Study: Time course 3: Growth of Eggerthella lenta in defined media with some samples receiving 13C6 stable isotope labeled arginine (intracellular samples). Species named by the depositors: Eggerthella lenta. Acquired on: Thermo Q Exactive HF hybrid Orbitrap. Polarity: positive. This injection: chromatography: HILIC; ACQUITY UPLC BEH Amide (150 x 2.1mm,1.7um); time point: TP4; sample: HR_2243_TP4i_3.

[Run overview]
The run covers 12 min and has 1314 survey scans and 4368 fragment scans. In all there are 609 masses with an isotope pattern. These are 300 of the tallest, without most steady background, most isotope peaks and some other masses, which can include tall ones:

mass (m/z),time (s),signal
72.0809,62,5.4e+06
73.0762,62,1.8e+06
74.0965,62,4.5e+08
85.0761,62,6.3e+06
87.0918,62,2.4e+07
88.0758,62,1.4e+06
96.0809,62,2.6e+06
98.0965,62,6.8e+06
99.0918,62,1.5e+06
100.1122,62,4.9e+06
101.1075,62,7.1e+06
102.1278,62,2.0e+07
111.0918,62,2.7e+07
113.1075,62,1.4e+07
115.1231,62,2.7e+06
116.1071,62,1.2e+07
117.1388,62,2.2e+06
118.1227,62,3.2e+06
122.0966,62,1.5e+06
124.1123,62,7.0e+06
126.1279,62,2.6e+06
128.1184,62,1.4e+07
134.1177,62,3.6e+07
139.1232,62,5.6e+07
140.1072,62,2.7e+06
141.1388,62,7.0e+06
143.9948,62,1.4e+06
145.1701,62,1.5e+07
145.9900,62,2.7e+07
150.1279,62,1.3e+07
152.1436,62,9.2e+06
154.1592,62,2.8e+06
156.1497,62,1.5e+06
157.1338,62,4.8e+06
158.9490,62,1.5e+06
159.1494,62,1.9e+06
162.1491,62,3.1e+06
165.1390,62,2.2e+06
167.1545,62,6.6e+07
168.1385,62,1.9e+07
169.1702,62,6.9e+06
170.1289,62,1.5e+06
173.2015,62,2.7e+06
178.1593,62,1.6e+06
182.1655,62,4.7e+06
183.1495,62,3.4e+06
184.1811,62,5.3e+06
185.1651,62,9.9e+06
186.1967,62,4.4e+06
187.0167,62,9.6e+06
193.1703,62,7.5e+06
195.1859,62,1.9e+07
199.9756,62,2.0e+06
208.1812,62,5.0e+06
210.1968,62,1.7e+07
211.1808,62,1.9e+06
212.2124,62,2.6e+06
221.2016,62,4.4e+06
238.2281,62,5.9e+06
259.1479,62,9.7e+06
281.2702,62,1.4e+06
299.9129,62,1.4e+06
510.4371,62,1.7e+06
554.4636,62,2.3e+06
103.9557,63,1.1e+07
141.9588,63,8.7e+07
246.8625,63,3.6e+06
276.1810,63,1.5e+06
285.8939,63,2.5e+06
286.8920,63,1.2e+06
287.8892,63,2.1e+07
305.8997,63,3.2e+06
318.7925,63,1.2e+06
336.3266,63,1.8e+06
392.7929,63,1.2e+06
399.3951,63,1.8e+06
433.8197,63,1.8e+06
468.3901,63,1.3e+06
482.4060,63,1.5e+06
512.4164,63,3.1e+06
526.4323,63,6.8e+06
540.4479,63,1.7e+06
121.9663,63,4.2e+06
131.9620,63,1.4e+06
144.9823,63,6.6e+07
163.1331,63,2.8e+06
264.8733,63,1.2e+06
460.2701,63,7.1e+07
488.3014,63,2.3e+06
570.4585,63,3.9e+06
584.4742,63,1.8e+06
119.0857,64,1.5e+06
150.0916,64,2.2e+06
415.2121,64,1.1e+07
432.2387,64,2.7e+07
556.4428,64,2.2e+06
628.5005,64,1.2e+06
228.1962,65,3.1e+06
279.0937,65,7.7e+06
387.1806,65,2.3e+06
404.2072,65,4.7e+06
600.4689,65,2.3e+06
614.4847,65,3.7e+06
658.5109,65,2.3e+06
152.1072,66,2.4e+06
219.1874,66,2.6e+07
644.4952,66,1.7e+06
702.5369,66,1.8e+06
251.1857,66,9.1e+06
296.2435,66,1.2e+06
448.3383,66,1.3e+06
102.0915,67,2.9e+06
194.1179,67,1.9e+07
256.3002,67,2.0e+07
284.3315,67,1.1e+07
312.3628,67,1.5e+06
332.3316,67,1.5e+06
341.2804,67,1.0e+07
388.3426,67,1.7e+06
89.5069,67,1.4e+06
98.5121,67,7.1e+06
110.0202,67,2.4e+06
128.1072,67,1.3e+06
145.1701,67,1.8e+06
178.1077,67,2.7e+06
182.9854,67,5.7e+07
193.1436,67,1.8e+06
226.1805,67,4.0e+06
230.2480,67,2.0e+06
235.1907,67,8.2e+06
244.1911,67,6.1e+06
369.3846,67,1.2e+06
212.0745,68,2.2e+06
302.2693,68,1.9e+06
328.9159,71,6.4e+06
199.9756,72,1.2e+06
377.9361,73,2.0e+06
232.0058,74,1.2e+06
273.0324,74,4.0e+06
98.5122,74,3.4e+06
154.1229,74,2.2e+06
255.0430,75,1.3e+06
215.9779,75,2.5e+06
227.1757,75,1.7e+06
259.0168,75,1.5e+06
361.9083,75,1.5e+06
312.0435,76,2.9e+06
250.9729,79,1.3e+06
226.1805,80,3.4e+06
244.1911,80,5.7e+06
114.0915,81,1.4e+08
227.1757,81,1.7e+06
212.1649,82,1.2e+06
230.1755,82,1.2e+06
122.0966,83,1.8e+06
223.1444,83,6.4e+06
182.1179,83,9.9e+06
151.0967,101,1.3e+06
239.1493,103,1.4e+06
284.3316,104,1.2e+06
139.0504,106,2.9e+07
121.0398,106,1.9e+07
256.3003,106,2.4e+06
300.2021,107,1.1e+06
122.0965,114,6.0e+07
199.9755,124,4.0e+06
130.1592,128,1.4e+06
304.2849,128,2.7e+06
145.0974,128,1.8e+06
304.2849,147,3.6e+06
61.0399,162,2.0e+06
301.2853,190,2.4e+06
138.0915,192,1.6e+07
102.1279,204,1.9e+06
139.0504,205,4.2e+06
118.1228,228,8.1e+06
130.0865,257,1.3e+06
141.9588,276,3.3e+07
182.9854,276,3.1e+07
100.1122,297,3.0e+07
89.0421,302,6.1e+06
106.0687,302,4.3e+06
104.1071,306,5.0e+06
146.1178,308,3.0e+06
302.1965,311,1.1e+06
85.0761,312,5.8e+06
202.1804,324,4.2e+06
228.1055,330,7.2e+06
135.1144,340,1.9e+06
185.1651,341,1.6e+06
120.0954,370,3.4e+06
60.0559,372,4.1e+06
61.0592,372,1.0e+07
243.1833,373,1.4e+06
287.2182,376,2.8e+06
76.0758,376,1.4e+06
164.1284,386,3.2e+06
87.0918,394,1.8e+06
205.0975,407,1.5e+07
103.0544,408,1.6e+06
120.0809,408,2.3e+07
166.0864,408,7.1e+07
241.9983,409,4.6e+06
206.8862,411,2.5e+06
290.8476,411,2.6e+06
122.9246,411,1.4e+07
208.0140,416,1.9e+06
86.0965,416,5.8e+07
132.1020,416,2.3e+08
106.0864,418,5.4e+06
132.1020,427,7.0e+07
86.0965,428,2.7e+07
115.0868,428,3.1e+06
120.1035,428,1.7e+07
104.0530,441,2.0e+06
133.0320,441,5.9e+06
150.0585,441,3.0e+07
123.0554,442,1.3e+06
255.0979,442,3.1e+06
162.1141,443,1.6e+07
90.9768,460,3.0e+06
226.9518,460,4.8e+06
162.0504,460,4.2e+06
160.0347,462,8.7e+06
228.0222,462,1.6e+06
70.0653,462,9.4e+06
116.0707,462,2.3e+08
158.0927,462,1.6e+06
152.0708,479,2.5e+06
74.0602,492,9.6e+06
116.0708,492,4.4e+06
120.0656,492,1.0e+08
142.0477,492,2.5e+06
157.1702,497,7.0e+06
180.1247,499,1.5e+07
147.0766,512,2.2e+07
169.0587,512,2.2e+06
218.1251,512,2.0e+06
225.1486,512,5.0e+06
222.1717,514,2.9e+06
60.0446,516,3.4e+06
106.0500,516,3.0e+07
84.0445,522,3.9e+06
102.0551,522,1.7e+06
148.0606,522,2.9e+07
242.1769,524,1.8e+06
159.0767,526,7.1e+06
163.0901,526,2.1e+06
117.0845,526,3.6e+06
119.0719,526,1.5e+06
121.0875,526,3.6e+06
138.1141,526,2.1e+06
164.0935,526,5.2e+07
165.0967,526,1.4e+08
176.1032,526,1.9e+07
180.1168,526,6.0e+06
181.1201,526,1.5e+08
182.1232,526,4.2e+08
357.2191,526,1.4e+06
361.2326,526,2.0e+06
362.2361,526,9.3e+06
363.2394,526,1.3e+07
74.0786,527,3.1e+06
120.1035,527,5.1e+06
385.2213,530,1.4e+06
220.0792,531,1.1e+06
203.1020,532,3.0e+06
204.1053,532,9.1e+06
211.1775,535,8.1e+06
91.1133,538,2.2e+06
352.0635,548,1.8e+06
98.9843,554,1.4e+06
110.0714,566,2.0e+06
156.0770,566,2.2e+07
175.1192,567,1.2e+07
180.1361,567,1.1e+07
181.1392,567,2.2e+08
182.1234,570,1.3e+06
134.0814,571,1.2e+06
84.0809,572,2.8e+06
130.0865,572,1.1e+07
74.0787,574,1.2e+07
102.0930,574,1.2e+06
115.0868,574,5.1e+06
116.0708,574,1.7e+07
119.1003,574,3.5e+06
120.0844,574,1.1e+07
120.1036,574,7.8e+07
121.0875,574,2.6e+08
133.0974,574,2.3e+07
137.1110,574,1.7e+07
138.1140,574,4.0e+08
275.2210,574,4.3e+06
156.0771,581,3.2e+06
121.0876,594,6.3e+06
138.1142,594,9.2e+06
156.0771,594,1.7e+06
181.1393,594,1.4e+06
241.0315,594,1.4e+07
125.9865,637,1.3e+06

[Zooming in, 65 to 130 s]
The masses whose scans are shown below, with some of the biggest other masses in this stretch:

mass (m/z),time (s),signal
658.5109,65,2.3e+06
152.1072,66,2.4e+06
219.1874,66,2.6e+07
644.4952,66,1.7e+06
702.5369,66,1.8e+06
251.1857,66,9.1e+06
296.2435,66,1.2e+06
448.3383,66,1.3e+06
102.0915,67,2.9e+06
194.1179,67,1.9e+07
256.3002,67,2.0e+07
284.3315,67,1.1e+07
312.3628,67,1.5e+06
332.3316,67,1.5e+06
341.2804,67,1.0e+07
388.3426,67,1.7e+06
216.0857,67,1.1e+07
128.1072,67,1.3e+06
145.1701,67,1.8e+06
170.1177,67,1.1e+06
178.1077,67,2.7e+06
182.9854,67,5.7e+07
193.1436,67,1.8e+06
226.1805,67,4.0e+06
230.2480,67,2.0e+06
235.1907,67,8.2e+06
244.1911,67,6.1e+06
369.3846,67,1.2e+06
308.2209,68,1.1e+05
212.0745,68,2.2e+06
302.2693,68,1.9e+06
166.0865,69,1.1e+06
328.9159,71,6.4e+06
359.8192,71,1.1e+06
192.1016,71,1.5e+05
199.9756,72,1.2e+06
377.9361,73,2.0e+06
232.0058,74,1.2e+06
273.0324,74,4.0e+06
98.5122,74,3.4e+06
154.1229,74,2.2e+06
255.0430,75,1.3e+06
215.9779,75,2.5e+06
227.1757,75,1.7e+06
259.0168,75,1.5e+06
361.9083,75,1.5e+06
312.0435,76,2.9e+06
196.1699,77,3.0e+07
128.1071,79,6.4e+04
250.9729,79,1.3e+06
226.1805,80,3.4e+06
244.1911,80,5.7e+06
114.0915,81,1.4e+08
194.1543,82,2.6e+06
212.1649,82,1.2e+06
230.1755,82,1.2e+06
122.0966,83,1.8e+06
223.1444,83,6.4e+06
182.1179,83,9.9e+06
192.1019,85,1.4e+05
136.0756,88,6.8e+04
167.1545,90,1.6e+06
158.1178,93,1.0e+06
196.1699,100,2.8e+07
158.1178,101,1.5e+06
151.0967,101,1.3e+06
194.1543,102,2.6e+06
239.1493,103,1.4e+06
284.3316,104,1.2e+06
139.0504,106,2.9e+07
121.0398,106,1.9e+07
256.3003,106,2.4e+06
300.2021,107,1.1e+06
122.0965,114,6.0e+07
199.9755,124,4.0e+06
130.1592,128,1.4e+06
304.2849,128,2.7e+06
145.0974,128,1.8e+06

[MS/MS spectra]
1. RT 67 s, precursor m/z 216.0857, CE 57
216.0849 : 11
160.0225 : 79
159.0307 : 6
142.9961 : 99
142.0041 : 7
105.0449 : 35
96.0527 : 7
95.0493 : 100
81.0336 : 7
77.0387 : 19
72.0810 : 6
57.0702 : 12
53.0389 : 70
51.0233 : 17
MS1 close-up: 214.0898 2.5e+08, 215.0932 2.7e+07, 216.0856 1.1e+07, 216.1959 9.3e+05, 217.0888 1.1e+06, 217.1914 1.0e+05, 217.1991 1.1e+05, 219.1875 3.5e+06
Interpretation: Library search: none. No formula scored well. Precursor loses C4H8 to 160.0225. Low-mass fragments fit 105.0449 C6H5N2+, 95.0493 C6H7O+, 81.0336 C5H5O+, 77.0387 C6H5+, 72.0810 C4H10N+, 57.0702 C4H9+, 53.0389 C4H5+, 51.0233 C4H3+.

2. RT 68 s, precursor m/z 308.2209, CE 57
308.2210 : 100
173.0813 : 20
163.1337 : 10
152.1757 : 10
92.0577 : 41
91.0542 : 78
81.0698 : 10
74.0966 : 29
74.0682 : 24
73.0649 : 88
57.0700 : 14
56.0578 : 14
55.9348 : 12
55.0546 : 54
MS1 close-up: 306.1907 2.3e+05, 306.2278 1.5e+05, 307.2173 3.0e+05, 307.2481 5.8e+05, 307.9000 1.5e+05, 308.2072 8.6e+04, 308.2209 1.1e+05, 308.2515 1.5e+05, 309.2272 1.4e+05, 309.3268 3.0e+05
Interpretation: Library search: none. No formula scored well. Low-mass fragments fit 91.0542 C7H7+, 81.0698 C6H9+, 74.0966 C4H12N+, 73.0649 C4H9O+, 57.0700 C4H9+, 55.0546 C4H7+. Commonly read as 91.0542 (benzyl or tropylium), though other structures fit. The spectrum may be mixed.

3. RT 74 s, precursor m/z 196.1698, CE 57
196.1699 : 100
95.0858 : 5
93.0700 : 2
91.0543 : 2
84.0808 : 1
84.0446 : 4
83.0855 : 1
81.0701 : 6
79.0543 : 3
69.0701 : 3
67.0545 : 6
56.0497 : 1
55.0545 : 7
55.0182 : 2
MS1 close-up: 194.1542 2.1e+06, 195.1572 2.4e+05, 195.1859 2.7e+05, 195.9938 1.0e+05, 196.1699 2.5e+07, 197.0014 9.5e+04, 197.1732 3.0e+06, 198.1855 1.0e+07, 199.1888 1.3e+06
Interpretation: Likely formula C12H21NO ([M+H]+, ion C12H22NO+). (p = 0.75).
Peak formulas, by exact mass:
  196.1699 precursor
  95.0858 C7H11+
  93.0700 C7H9+
  91.0543 C7H7+
  84.0808 C5H10N+
  84.0446 C4H6NO+
  83.0855 C6H11+
  81.0701 C6H9+
  79.0543 C6H7+
  69.0701 C5H9+
  67.0545 C5H7+
  56.0497 C3H6N+
  55.0545 C4H7+
  55.0182 C3H3O+
Chance of each structure for C12H21NO [M+H]+:
  5-[(E)-oct-1-enyl]pyrrolidin-2-one, CCCCCCC=CC1CCC(=O)N1, p=16%
  something else, p=84%

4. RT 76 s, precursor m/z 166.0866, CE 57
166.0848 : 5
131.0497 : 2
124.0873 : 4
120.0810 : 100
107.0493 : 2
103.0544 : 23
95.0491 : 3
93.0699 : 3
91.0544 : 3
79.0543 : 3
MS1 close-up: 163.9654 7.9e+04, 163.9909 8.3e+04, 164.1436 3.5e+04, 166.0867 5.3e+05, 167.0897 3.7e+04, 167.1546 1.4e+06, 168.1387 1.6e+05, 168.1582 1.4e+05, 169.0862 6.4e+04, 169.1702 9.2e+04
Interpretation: [M+H]+ of Phenylalanine (C9H11NO2); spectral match. NC(Cc1ccccc1)C(=O)O.
Peak formulas, by exact mass:
  166.0848 precursor
  131.0497 C9H7O+ (H2O + NH3 lost)
  120.0810 C8H10N+ (CH2O2 lost)
  107.0493 C7H7O+ (C2H5NO lost)
  103.0544 C8H7+ (CH5NO2 lost)
  93.0699 C7H9+ (C2H3NO2 lost)
  91.0544 C7H7+ (C2H5NO2 lost)
  79.0543 C6H7+ (C3H5NO2 lost)

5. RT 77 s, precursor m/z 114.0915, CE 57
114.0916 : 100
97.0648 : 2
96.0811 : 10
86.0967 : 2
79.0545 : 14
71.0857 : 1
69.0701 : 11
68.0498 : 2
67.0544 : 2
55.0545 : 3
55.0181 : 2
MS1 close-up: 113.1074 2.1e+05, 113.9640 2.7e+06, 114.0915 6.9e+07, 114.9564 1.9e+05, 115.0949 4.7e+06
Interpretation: Ion formula C6H12NO+; adduct and structure open. (p = 1.00).
Peak formulas, by exact mass:
  114.0916 precursor
  97.0648 C6H9O+ (NH3 lost)
  96.0811 C6H10N+ (H2O lost)
  86.0967 C5H12N+ (CO lost)
  79.0545 C6H7+ (H2O + NH3 lost)
  71.0857 C5H11+ (HNCO lost)
  69.0701 C5H9+ (CH3NO lost)
  68.0498 C4H6N+ (C2H6O lost)
  67.0544 C5H7+ (CH5NO lost)
  55.0545 C4H7+ (C2H5NO lost)
  55.0181 C3H3O+ (C3H9N lost)

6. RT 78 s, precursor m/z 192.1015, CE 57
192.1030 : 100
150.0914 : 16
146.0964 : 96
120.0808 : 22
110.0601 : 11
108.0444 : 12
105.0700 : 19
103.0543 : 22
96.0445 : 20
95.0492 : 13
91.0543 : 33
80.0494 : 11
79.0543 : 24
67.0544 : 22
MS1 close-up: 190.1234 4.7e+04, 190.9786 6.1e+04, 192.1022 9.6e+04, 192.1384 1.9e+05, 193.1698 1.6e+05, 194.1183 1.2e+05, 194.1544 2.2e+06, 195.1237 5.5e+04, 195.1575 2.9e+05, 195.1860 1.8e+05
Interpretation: Ion formula C11H14NO2+; adduct and structure open. (p = 0.99).
Peak formulas, by exact mass:
  192.1030 precursor
  150.0914 C9H12NO+ (C2H2O lost)
  146.0964 C10H12N+ (CH2O2 lost)
  120.0808 C8H10N+ (C3H4O2 lost)
  110.0601 C6H8NO+ (C5H6O lost)
  108.0444 C6H6NO+ (C5H8O lost)
  105.0700 C8H9+ (C3H5NO2 lost)
  103.0543 C8H7+ (C3H7NO2 lost)
  96.0445 C5H6NO+ (C6H8O lost)
  95.0492 C6H7O+ (C5H7NO lost)
  91.0543 C7H7+
  80.0494 C5H6N+
  79.0543 C6H7+
  67.0544 C5H7+

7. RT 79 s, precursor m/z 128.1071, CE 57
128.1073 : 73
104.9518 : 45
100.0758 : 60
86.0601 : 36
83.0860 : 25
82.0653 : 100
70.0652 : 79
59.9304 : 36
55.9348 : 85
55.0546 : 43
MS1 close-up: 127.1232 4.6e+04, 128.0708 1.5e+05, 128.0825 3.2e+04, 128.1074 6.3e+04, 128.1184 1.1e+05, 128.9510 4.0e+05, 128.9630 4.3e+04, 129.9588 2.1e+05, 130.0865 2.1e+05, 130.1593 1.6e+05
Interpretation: Ion formula C7H14NO+; adduct and structure open. (p = 1.00).
Peak formulas, by exact mass:
  128.1073 precursor
  100.0758 C5H10NO+ (C2H4 lost)
  86.0601 C4H8NO+ (C3H6 lost)
  83.0860 C6H11+ (CH3NO lost)
  82.0653 C5H8N+ (C2H6O lost)
  70.0652 C4H8N+ (C3H6O lost)
  55.0546 C4H7+ (C3H7NO lost)

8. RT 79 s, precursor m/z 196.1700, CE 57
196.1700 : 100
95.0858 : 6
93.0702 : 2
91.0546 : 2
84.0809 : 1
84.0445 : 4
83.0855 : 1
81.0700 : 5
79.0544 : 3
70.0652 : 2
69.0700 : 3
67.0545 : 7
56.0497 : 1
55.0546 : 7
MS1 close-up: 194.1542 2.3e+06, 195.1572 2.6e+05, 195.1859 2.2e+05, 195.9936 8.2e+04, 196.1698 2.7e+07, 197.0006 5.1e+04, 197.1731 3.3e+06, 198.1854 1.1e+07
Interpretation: Likely formula C12H21NO ([M+H]+, ion C12H22NO+). (p = 0.75).
Peak formulas, by exact mass:
  196.1700 precursor
  95.0858 C7H11+
  93.0702 C7H9+
  91.0546 C7H7+
  84.0809 C5H10N+
  84.0445 C4H6NO+
  83.0855 C6H11+
  81.0700 C6H9+
  79.0544 C6H7+
  70.0652 C4H8N+
  69.0700 C5H9+
  67.0545 C5H7+
  56.0497 C3H6N+
  55.0546 C4H7+
Chance of each structure for C12H21NO [M+H]+:
  5-[(E)-oct-1-enyl]pyrrolidin-2-one, CCCCCCC=CC1CCC(=O)N1, p=16%
  something else, p=84%

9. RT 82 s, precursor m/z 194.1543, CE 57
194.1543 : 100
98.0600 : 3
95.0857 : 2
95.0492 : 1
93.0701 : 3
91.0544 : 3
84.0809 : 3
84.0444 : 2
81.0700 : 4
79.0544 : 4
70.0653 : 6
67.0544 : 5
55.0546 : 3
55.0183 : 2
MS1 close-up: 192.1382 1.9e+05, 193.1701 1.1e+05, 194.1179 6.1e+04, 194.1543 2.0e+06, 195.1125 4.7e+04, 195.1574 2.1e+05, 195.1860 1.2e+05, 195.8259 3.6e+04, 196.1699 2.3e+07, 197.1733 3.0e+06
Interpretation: Likely formula C12H19NO ([M+H]+, ion C12H20NO+). (p = 0.86).
Peak formulas, by exact mass:
  194.1543 precursor
  98.0600 C5H8NO+ (C7H12 lost)
  95.0857 C7H11+ (C5H9NO lost)
  95.0492 C6H7O+ (C6H13N lost)
  93.0701 C7H9+
  91.0544 C7H7+
  84.0809 C5H10N+
  84.0444 C4H6NO+
  81.0700 C6H9+
  79.0544 C6H7+
  70.0653 C4H8N+
  67.0544 C5H7+
  55.0546 C4H7+
  55.0183 C3H3O+
Chance of each structure for C12H19NO [M+H]+:
  1-azatricyclo[7.3.1.05,13]tridecan-2-one, O=C1CCC2CCCC3CCCN1C32, p=15%
  4-methyl-9-azatricyclo[7.3.0.03,5]dodecan-8-one, CC1C2CCC(=O)N3CCCC3CC12, p=6%
  C=CCC1CCCC(=O)N2CCCC12, p=5%
  something else, p=74%

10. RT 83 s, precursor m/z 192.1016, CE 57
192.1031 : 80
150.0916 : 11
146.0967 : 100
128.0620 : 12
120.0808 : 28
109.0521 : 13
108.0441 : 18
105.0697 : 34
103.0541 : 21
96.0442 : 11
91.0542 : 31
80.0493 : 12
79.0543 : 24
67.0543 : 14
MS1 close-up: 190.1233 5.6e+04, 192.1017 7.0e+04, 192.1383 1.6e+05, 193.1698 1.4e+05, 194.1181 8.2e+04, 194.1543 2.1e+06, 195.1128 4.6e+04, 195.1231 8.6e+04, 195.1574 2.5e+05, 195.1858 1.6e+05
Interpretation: Ion formula C11H14NO2+; adduct and structure open. (p = 0.99).
Peak formulas, by exact mass:
  192.1031 precursor
  150.0916 C9H12NO+ (C2H2O lost)
  146.0967 C10H12N+ (CH2O2 lost)
  128.0620 C10H8+•
  120.0808 C8H10N+ (C3H4O2 lost)
  109.0521 C6H7NO+•
  108.0441 C6H6NO+ (C5H8O lost)
  105.0697 C8H9+ (C3H5NO2 lost)
  103.0541 C8H7+ (C3H7NO2 lost)
  96.0442 C5H6NO+ (C6H8O lost)
  91.0542 C7H7+
  80.0493 C5H6N+
  79.0543 C6H7+
  67.0543 C5H7+

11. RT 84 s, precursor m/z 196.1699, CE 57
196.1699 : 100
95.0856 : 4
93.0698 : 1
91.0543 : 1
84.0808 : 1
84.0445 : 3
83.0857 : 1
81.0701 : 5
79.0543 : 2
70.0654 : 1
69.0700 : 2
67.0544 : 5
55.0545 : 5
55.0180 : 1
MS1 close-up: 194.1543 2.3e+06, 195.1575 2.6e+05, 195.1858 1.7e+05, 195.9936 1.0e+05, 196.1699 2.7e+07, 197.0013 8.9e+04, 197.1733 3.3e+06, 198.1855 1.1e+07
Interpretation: Likely formula C12H21NO ([M+H]+, ion C12H22NO+). (p = 0.75).
Peak formulas, by exact mass:
  196.1699 precursor
  95.0856 C7H11+
  93.0698 C7H9+
  91.0543 C7H7+
  84.0808 C5H10N+
  84.0445 C4H6NO+
  83.0857 C6H11+
  81.0701 C6H9+
  79.0543 C6H7+
  70.0654 C4H8N+
  69.0700 C5H9+
  67.0544 C5H7+
  55.0545 C4H7+
  55.0180 C3H3O+
Chance of each structure for C12H21NO [M+H]+:
  5-[(E)-oct-1-enyl]pyrrolidin-2-one, CCCCCCC=CC1CCC(=O)N1, p=17%
  something else, p=83%

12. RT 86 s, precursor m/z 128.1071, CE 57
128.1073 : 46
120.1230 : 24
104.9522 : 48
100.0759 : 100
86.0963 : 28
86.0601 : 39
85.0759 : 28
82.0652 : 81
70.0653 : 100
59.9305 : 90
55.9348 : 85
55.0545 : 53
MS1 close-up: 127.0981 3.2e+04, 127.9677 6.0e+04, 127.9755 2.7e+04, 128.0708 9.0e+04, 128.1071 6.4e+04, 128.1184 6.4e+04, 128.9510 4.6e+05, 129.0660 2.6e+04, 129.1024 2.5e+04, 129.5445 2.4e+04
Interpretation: Ion formula C7H14NO+; adduct and structure open. (p = 1.00).
Peak formulas, by exact mass:
  128.1073 precursor
  100.0759 C5H10NO+ (C2H4 lost)
  86.0963 C5H12N+ (C2H2O lost)
  86.0601 C4H8NO+ (C3H6 lost)
  82.0652 C5H8N+ (C2H6O lost)
  70.0653 C4H8N+ (C3H6O lost)
  55.0545 C4H7+ (C3H7NO lost)

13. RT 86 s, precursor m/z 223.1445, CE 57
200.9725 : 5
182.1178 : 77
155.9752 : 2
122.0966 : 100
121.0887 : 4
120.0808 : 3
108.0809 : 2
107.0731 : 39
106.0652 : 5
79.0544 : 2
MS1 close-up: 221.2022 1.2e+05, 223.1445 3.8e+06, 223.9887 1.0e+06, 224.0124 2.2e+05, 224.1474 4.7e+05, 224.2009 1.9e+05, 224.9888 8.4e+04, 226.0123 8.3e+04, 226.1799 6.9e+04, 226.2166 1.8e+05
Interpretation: Precursor ion composition C12H19N2O2+; no structure assigned.
Peak formulas, by exact mass:
  182.1178 C10H16NO2+ (C2H3N lost)
  122.0966 C8H12N+
  107.0731 C7H9N+•
  106.0652 C7H8N+

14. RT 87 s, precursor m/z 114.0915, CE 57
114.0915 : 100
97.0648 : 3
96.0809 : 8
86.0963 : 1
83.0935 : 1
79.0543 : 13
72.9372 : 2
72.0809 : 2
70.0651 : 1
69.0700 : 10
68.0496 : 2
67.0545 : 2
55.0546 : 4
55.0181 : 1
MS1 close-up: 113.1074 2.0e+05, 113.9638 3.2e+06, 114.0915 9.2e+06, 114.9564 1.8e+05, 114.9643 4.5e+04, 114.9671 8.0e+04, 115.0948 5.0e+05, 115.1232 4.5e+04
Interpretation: Ion formula C6H12NO+; adduct and structure open. (p = 1.00).
Peak formulas, by exact mass:
  114.0915 precursor
  97.0648 C6H9O+ (NH3 lost)
  96.0809 C6H10N+ (H2O lost)
  86.0963 C5H12N+ (CO lost)
  79.0543 C6H7+ (H2O + NH3 lost)
  72.0809 C4H10N+ (C2H2O lost)
  70.0651 C4H8N+ (C2H4O lost)
  69.0700 C5H9+ (CH3NO lost)
  68.0496 C4H6N+ (C2H6O lost)
  67.0545 C5H7+ (CH5NO lost)
  55.0546 C4H7+ (C2H5NO lost)
  55.0181 C3H3O+ (C3H9N lost)

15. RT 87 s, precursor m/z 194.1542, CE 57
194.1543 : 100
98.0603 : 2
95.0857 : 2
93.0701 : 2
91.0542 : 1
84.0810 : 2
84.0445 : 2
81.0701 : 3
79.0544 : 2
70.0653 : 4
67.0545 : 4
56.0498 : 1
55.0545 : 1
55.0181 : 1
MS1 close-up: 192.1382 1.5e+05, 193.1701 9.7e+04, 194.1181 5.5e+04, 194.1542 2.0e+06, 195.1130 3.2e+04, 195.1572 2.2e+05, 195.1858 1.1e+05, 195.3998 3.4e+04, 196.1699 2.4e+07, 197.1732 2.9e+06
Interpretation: Likely formula C12H19NO ([M+H]+, ion C12H20NO+). (p = 0.86).
Peak formulas, by exact mass:
  194.1543 precursor
  98.0603 C5H8NO+ (C7H12 lost)
  95.0857 C7H11+ (C5H9NO lost)
  93.0701 C7H9+
  91.0542 C7H7+
  84.0810 C5H10N+
  84.0445 C4H6NO+
  81.0701 C6H9+
  79.0544 C6H7+
  70.0653 C4H8N+
  67.0545 C5H7+
  56.0498 C3H6N+
  55.0545 C4H7+
  55.0181 C3H3O+
Chance of each structure for C12H19NO [M+H]+:
  1-azatricyclo[7.3.1.05,13]tridecan-2-one, O=C1CCC2CCCC3CCCN1C32, p=15%
  4-methyl-9-azatricyclo[7.3.0.03,5]dodecan-8-one, CC1C2CCC(=O)N3CCCC3CC12, p=6%
  C=CCC1CCCC(=O)N2CCCC12, p=5%
  something else, p=74%

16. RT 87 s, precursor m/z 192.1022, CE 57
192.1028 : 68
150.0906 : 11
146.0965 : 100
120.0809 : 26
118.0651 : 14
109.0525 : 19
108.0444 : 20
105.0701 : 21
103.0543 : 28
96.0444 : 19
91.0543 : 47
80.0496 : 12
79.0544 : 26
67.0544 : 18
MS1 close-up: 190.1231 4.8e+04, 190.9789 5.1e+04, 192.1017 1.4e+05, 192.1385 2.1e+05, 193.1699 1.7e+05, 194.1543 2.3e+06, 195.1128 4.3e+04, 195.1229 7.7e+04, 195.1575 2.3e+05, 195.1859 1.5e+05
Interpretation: Ion formula C11H14NO2+; adduct and structure open. (p = 0.99).
Peak formulas, by exact mass:
  192.1028 precursor
  150.0906 C9H12NO+ (C2H2O lost)
  146.0965 C10H12N+ (CH2O2 lost)
  120.0809 C8H10N+ (C3H4O2 lost)
  118.0651 C8H8N+ (C3H6O2 lost)
  109.0525 C6H7NO+•
  108.0444 C6H6NO+ (C5H8O lost)
  105.0701 C8H9+ (C3H5NO2 lost)
  103.0543 C8H7+ (C3H7NO2 lost)
  96.0444 C5H6NO+ (C6H8O lost)
  91.0543 C7H7+
  80.0496 C5H6N+
  79.0544 C6H7+
  67.0544 C5H7+

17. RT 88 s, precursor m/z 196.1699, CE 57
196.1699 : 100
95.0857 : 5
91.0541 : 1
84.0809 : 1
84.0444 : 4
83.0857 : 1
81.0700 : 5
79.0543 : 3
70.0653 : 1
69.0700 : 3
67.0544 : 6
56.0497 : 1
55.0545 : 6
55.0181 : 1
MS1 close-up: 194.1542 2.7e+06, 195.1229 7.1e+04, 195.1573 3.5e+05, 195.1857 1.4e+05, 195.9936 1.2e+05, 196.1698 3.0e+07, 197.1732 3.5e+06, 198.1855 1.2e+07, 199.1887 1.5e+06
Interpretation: Likely formula C12H21NO ([M+H]+, ion C12H22NO+). (p = 0.74).
Peak formulas, by exact mass:
  196.1699 precursor
  95.0857 C7H11+
  91.0541 C7H7+
  84.0809 C5H10N+
  84.0444 C4H6NO+
  83.0857 C6H11+
  81.0700 C6H9+
  79.0543 C6H7+
  70.0653 C4H8N+
  69.0700 C5H9+
  67.0544 C5H7+
  56.0497 C3H6N+
  55.0545 C4H7+
  55.0181 C3H3O+
Chance of each structure for C12H21NO [M+H]+:
  5-[(E)-oct-1-enyl]pyrrolidin-2-one, CCCCCCC=CC1CCC(=O)N1, p=16%
  something else, p=84%

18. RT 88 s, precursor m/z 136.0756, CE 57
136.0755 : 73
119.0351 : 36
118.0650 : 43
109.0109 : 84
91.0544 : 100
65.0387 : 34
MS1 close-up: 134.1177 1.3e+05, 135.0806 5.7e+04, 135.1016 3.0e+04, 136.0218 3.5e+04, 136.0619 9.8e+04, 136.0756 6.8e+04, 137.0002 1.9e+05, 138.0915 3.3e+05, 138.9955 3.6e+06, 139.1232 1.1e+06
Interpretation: Ion formula C8H10NO+; adduct and structure open. (p = 1.00).
Peak formulas, by exact mass:
  136.0755 precursor
  118.0650 C8H8N+ (H2O lost)
  91.0544 C7H7+ (CH3NO lost)
  65.0387 C5H5+ (C3H5NO lost)

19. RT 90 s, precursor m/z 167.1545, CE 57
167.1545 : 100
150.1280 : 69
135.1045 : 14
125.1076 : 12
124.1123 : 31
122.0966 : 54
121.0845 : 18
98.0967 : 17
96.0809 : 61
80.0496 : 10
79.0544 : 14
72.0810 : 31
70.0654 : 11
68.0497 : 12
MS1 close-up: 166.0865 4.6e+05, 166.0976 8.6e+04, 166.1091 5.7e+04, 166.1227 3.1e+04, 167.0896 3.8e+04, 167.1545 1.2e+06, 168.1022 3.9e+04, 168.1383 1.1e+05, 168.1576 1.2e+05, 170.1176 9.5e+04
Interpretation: Ion formula C10H19N2+; adduct and structure open. (p = 0.99).
Peak formulas, by exact mass:
  167.1545 precursor
  150.1280 C10H16N+ (NH3 lost)
  135.1045 C9H13N+•
  125.1076 C7H13N2+ (C3H6 lost)
  124.1123 C8H14N+ (C2H5N lost)
  122.0966 C8H12N+ (C2H7N lost)
  98.0967 C6H12N+ (C4H7N lost)
  96.0809 C6H10N+ (C4H9N lost)
  80.0496 C5H6N+ (C5H13N lost)
  79.0544 C6H7+ (C4H12N2 lost)
  72.0810 C4H10N+ (C6H9N lost)
  70.0654 C4H8N+ (C6H11N lost)
  68.0497 C4H6N+ (C6H13N lost)

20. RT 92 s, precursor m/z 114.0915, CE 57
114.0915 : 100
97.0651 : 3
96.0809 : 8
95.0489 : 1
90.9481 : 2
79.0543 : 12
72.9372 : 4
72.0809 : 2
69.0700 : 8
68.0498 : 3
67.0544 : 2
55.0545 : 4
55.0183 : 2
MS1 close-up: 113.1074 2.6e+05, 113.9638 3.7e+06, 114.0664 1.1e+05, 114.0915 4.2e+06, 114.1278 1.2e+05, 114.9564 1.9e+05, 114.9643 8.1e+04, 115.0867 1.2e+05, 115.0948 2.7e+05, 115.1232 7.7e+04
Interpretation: Ion formula C6H12NO+; adduct and structure open. (p = 1.00).
Peak formulas, by exact mass:
  114.0915 precursor
  97.0651 C6H9O+ (NH3 lost)
  96.0809 C6H10N+ (H2O lost)
  79.0543 C6H7+ (H2O + NH3 lost)
  72.0809 C4H10N+ (C2H2O lost)
  69.0700 C5H9+ (CH3NO lost)
  68.0498 C4H6N+ (C2H6O lost)
  67.0544 C5H7+ (CH5NO lost)
  55.0545 C4H7+ (C2H5NO lost)
  55.0183 C3H3O+ (C3H9N lost)

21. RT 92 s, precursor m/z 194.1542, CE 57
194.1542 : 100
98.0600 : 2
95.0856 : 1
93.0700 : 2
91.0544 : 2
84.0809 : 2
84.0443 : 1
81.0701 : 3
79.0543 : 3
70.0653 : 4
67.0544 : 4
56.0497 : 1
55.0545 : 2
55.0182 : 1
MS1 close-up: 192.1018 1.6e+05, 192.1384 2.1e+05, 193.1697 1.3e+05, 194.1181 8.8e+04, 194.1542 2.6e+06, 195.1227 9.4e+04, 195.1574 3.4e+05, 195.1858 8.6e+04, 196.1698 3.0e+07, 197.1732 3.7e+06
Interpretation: Likely formula C12H19NO ([M+H]+, ion C12H20NO+). (p = 0.86).
Peak formulas, by exact mass:
  194.1542 precursor
  98.0600 C5H8NO+ (C7H12 lost)
  95.0856 C7H11+ (C5H9NO lost)
  93.0700 C7H9+
  91.0544 C7H7+
  84.0809 C5H10N+
  84.0443 C4H6NO+
  81.0701 C6H9+
  79.0543 C6H7+
  70.0653 C4H8N+
  67.0544 C5H7+
  56.0497 C3H6N+
  55.0545 C4H7+
  55.0182 C3H3O+
Chance of each structure for C12H19NO [M+H]+:
  1-azatricyclo[7.3.1.05,13]tridecan-2-one, O=C1CCC2CCCC3CCCN1C32, p=15%
  4-methyl-9-azatricyclo[7.3.0.03,5]dodecan-8-one, CC1C2CCC(=O)N3CCCC3CC12, p=6%
  C=CCC1CCCC(=O)N2CCCC12, p=5%
  something else, p=74%

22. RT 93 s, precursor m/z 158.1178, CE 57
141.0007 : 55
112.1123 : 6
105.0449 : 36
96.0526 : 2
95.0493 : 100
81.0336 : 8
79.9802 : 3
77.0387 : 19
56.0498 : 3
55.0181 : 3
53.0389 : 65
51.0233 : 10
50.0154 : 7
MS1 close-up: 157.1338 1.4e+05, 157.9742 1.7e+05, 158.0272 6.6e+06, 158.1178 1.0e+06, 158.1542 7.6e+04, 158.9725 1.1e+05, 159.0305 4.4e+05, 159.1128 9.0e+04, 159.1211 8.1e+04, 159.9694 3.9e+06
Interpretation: Ion formula C8H16NO2+; adduct and structure open. (p = 0.98).
Peak formulas, by exact mass:
  112.1123 C7H14N+ (CH2O2 lost)
  95.0493 C6H7O+
  81.0336 C5H5O+
  77.0387 C6H5+
  53.0389 C4H5+
  51.0233 C4H3+

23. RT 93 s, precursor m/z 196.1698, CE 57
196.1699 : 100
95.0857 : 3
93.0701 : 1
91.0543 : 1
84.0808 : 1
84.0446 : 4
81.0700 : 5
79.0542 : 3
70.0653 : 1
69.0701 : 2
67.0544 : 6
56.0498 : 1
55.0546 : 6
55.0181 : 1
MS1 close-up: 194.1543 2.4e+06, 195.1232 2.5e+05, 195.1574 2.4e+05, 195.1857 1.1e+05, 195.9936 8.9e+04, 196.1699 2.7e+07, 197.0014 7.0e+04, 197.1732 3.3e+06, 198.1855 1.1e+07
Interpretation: Likely formula C12H21NO ([M+H]+, ion C12H22NO+). (p = 0.75).
Peak formulas, by exact mass:
  196.1699 precursor
  95.0857 C7H11+
  93.0701 C7H9+
  91.0543 C7H7+
  84.0808 C5H10N+
  84.0446 C4H6NO+
  81.0700 C6H9+
  79.0542 C6H7+
  70.0653 C4H8N+
  69.0701 C5H9+
  67.0544 C5H7+
  56.0498 C3H6N+
  55.0546 C4H7+
  55.0181 C3H3O+
Chance of each structure for C12H21NO [M+H]+:
  5-[(E)-oct-1-enyl]pyrrolidin-2-one, CCCCCCC=CC1CCC(=O)N1, p=16%
  something else, p=84%

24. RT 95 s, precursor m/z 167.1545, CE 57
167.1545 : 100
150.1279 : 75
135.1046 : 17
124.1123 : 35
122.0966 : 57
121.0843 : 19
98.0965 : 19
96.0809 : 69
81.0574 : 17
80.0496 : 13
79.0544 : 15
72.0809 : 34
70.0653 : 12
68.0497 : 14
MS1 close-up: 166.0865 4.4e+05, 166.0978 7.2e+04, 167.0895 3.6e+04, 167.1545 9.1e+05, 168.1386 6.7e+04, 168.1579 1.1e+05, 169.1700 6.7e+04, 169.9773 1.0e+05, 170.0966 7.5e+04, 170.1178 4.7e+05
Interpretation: Ion formula C10H19N2+; adduct and structure open. (p = 0.99).
Peak formulas, by exact mass:
  167.1545 precursor
  150.1279 C10H16N+ (NH3 lost)
  135.1046 C9H13N+•
  124.1123 C8H14N+ (C2H5N lost)
  122.0966 C8H12N+ (C2H7N lost)
  98.0965 C6H12N+ (C4H7N lost)
  96.0809 C6H10N+ (C4H9N lost)
  80.0496 C5H6N+ (C5H13N lost)
  79.0544 C6H7+ (C4H12N2 lost)
  72.0809 C4H10N+ (C6H9N lost)
  70.0653 C4H8N+ (C6H11N lost)
  68.0497 C4H6N+ (C6H13N lost)

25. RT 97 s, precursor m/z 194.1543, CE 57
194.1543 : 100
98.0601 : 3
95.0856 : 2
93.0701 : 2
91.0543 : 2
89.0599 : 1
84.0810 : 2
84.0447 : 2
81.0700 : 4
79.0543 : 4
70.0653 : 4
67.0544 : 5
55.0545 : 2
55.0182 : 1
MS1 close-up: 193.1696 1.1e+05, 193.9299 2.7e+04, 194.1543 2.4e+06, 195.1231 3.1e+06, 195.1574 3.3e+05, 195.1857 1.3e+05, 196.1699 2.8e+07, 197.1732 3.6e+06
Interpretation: Likely formula C12H19NO ([M+H]+, ion C12H20NO+). (p = 0.86).
Peak formulas, by exact mass:
  194.1543 precursor
  98.0601 C5H8NO+ (C7H12 lost)
  95.0856 C7H11+ (C5H9NO lost)
  93.0701 C7H9+
  91.0543 C7H7+
  84.0810 C5H10N+
  84.0447 C4H6NO+
  81.0700 C6H9+
  79.0543 C6H7+
  70.0653 C4H8N+
  67.0544 C5H7+
  55.0545 C4H7+
  55.0182 C3H3O+
Chance of each structure for C12H19NO [M+H]+:
  1-azatricyclo[7.3.1.05,13]tridecan-2-one, O=C1CCC2CCCC3CCCN1C32, p=15%
  4-methyl-9-azatricyclo[7.3.0.03,5]dodecan-8-one, CC1C2CCC(=O)N3CCCC3CC12, p=6%
  C=CCC1CCCC(=O)N2CCCC12, p=5%
  something else, p=74%

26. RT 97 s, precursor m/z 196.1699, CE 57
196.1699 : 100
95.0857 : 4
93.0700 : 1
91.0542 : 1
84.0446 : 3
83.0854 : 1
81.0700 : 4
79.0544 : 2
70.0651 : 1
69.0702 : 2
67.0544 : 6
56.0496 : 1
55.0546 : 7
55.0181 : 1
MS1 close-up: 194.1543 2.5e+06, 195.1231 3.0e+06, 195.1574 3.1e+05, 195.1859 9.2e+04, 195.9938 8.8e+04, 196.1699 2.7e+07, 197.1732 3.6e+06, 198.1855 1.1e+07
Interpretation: Likely formula C12H21NO ([M+H]+, ion C12H22NO+). (p = 0.75).
Peak formulas, by exact mass:
  196.1699 precursor
  95.0857 C7H11+
  93.0700 C7H9+
  91.0542 C7H7+
  84.0446 C4H6NO+
  83.0854 C6H11+
  81.0700 C6H9+
  79.0544 C6H7+
  70.0651 C4H8N+
  69.0702 C5H9+
  67.0544 C5H7+
  56.0496 C3H6N+
  55.0546 C4H7+
  55.0181 C3H3O+
Chance of each structure for C12H21NO [M+H]+:
  5-[(E)-oct-1-enyl]pyrrolidin-2-one, CCCCCCC=CC1CCC(=O)N1, p=16%
  something else, p=84%

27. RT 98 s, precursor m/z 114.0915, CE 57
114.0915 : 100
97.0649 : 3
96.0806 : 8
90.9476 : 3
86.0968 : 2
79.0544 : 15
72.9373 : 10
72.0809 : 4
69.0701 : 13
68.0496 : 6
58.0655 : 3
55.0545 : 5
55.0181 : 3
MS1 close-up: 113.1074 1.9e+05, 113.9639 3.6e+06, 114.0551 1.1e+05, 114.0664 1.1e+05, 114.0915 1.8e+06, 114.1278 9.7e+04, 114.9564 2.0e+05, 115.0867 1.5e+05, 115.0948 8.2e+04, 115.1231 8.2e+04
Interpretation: Ion formula C6H12NO+; adduct and structure open. (p = 1.00).
Peak formulas, by exact mass:
  114.0915 precursor
  97.0649 C6H9O+ (NH3 lost)
  96.0806 C6H10N+ (H2O lost)
  86.0968 C5H12N+ (CO lost)
  79.0544 C6H7+ (H2O + NH3 lost)
  72.0809 C4H10N+ (C2H2O lost)
  69.0701 C5H9+ (CH3NO lost)
  68.0496 C4H6N+ (C2H6O lost)
  58.0655 C3H8N+ (C3H4O lost)
  55.0545 C4H7+ (C2H5NO lost)
  55.0181 C3H3O+ (C3H9N lost)

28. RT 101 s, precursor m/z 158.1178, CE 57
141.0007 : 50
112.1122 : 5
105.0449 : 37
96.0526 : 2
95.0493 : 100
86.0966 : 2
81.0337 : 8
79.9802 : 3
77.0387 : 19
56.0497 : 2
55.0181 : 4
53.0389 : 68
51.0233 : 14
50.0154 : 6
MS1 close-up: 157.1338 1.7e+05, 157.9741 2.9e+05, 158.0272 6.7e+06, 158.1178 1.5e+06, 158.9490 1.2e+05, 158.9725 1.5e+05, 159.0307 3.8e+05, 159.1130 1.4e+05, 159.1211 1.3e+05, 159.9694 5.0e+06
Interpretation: Ion formula C8H16NO2+; adduct and structure open. (p = 0.98).
Peak formulas, by exact mass:
  112.1122 C7H14N+ (CH2O2 lost)
  95.0493 C6H7O+
  81.0337 C5H5O+
  77.0387 C6H5+
  53.0389 C4H5+
  51.0233 C4H3+

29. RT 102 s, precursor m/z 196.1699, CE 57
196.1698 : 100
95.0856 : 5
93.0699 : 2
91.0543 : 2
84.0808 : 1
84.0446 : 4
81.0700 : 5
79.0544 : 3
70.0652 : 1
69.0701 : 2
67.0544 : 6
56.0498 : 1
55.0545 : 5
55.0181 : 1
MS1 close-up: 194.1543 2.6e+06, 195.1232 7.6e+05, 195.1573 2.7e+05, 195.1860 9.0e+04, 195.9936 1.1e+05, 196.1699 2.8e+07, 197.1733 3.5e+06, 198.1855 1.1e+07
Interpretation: Likely formula C12H21NO ([M+H]+, ion C12H22NO+). (p = 0.74).
Peak formulas, by exact mass:
  196.1698 precursor
  95.0856 C7H11+
  93.0699 C7H9+
  91.0543 C7H7+
  84.0808 C5H10N+
  84.0446 C4H6NO+
  81.0700 C6H9+
  79.0544 C6H7+
  70.0652 C4H8N+
  69.0701 C5H9+
  67.0544 C5H7+
  56.0498 C3H6N+
  55.0545 C4H7+
  55.0181 C3H3O+
Chance of each structure for C12H21NO [M+H]+:
  5-[(E)-oct-1-enyl]pyrrolidin-2-one, CCCCCCC=CC1CCC(=O)N1, p=16%
  something else, p=84%

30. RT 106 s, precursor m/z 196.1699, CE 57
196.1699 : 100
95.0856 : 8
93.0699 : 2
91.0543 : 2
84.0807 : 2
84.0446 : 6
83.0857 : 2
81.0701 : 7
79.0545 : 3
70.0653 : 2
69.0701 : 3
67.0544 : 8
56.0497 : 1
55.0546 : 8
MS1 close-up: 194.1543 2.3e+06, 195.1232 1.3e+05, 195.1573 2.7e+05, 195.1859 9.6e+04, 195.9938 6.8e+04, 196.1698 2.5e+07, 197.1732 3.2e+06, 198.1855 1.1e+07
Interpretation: Likely formula C12H21NO ([M+H]+, ion C12H22NO+). (p = 0.74).
Peak formulas, by exact mass:
  196.1699 precursor
  95.0856 C7H11+
  93.0699 C7H9+
  91.0543 C7H7+
  84.0807 C5H10N+
  84.0446 C4H6NO+
  83.0857 C6H11+
  81.0701 C6H9+
  79.0545 C6H7+
  70.0653 C4H8N+
  69.0701 C5H9+
  67.0544 C5H7+
  56.0497 C3H6N+
  55.0546 C4H7+
Chance of each structure for C12H21NO [M+H]+:
  5-[(E)-oct-1-enyl]pyrrolidin-2-one, CCCCCCC=CC1CCC(=O)N1, p=16%
  something else, p=84%

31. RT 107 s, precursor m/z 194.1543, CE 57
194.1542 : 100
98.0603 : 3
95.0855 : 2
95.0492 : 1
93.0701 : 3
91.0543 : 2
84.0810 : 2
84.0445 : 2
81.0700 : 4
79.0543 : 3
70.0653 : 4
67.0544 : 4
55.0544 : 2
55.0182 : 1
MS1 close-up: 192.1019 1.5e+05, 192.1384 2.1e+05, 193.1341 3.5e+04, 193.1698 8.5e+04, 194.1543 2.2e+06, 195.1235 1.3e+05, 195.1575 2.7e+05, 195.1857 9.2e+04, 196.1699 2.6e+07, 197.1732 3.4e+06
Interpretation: Likely formula C12H19NO ([M+H]+, ion C12H20NO+). (p = 0.86).
Peak formulas, by exact mass:
  194.1542 precursor
  98.0603 C5H8NO+ (C7H12 lost)
  95.0855 C7H11+ (C5H9NO lost)
  95.0492 C6H7O+ (C6H13N lost)
  93.0701 C7H9+
  91.0543 C7H7+
  84.0810 C5H10N+
  84.0445 C4H6NO+
  81.0700 C6H9+
  79.0543 C6H7+
  70.0653 C4H8N+
  67.0544 C5H7+
  55.0544 C4H7+
  55.0182 C3H3O+
Chance of each structure for C12H19NO [M+H]+:
  1-azatricyclo[7.3.1.05,13]tridecan-2-one, O=C1CCC2CCCC3CCCN1C32, p=15%
  4-methyl-9-azatricyclo[7.3.0.03,5]dodecan-8-one, CC1C2CCC(=O)N3CCCC3CC12, p=6%
  C=CCC1CCCC(=O)N2CCCC12, p=5%
  something else, p=74%

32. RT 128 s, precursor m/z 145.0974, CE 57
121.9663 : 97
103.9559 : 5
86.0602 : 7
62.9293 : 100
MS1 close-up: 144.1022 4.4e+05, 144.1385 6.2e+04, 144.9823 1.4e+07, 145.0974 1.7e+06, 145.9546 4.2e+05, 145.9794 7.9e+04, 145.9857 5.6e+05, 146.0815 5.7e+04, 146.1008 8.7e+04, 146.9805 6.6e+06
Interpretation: Tentative composition C6H13N2O2+. Some main peaks are unassigned, so the spectrum may be mixed. The spectrum may be mixed.

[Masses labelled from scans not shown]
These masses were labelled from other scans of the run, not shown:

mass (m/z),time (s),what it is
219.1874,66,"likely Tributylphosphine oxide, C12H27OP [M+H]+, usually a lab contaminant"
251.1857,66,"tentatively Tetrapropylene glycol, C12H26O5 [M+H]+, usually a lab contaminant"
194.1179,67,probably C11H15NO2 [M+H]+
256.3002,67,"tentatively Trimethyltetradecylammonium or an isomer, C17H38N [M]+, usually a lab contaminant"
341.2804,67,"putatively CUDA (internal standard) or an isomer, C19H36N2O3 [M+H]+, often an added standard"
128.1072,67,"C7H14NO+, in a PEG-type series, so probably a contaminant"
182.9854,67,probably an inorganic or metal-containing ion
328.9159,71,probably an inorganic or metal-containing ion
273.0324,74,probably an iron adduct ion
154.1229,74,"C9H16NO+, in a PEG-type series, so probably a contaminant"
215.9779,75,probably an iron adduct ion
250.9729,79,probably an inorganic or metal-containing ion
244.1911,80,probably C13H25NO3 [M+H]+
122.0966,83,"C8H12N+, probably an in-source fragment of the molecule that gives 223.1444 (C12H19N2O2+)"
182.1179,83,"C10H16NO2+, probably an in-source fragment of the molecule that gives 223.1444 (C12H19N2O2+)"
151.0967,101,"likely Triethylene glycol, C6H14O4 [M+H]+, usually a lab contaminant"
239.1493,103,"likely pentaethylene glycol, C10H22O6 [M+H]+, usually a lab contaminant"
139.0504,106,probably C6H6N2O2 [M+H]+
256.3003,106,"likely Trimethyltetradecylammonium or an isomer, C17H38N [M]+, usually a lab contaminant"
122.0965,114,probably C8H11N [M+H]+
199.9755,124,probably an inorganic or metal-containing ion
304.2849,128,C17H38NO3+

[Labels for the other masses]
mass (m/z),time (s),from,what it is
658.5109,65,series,"probably an ethoxylated polymer, one of a series 44.026 Da apart in neutral mass"
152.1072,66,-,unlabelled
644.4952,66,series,"probably an ethoxylated polymer, one of a series 44.026 Da apart in neutral mass"
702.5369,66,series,"probably an ethoxylated polymer, one of a series 44.026 Da apart in neutral mass"
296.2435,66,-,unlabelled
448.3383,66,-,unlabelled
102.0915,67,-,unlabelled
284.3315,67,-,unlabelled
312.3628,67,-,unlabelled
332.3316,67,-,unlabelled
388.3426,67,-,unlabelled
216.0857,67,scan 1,unlabelled
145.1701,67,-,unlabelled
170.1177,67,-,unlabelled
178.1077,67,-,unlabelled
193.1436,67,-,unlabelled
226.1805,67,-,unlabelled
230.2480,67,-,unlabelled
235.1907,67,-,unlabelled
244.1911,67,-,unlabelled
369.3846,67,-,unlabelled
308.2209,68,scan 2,unlabelled
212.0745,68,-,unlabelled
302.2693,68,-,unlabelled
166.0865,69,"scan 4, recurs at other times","putatively Phenylalanine, C9H11NO2 [M+H]+ (perhaps background, or a peak's tail)"
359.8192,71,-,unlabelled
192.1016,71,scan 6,C11H14NO2+
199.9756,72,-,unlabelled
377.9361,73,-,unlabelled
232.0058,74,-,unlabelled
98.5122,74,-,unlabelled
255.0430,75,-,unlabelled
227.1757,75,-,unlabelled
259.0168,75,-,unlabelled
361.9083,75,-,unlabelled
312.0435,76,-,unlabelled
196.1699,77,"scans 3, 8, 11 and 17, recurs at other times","probably C12H21NO [M+H]+ (perhaps background, or a peak's tail)"
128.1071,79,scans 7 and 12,C7H14NO+
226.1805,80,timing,probably [M+H-H2O]+ of the molecule that gives 244.1911 (C13H25NO3)
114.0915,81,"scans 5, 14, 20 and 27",C6H12NO+
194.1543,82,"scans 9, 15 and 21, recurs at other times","probably C12H19NO [M+H]+ (perhaps background, or a peak's tail)"
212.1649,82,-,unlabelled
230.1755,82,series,"probably an ethoxylated polymer, one of a series 44.026 Da apart in neutral mass"
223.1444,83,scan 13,C12H19N2O2+
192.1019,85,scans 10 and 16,C11H14NO2+
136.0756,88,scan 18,C8H10NO+
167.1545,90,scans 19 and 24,C10H19N2+
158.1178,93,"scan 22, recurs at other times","C8H16NO2+ (perhaps background, or a peak's tail)"
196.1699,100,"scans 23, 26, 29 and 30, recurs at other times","probably C12H21NO [M+H]+ (perhaps background, or a peak's tail)"
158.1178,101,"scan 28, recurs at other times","C8H16NO2+ (perhaps background, or a peak's tail)"
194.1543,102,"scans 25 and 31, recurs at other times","probably C12H19NO [M+H]+ (perhaps background, or a peak's tail)"
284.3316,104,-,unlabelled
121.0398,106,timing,probably [M+H-H2O]+ of the molecule that gives 139.0504 (C6H6N2O2)
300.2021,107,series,"probably an ethoxylated polymer, one of a series 44.026 Da apart in neutral mass"
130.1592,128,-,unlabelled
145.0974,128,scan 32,tentatively C6H13N2O2+ (the spectrum may be mixed)

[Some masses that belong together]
- At 80 s, 2 masses probably come from one molecule, C13H25NO3: 244.1911 [M+H]+ and 226.1805 [M+H-H2O]+.
- At 106 s, 2 masses probably come from one molecule, C6H6N2O2: 139.0504 [M+H]+ and 121.0398 [M+H-H2O]+.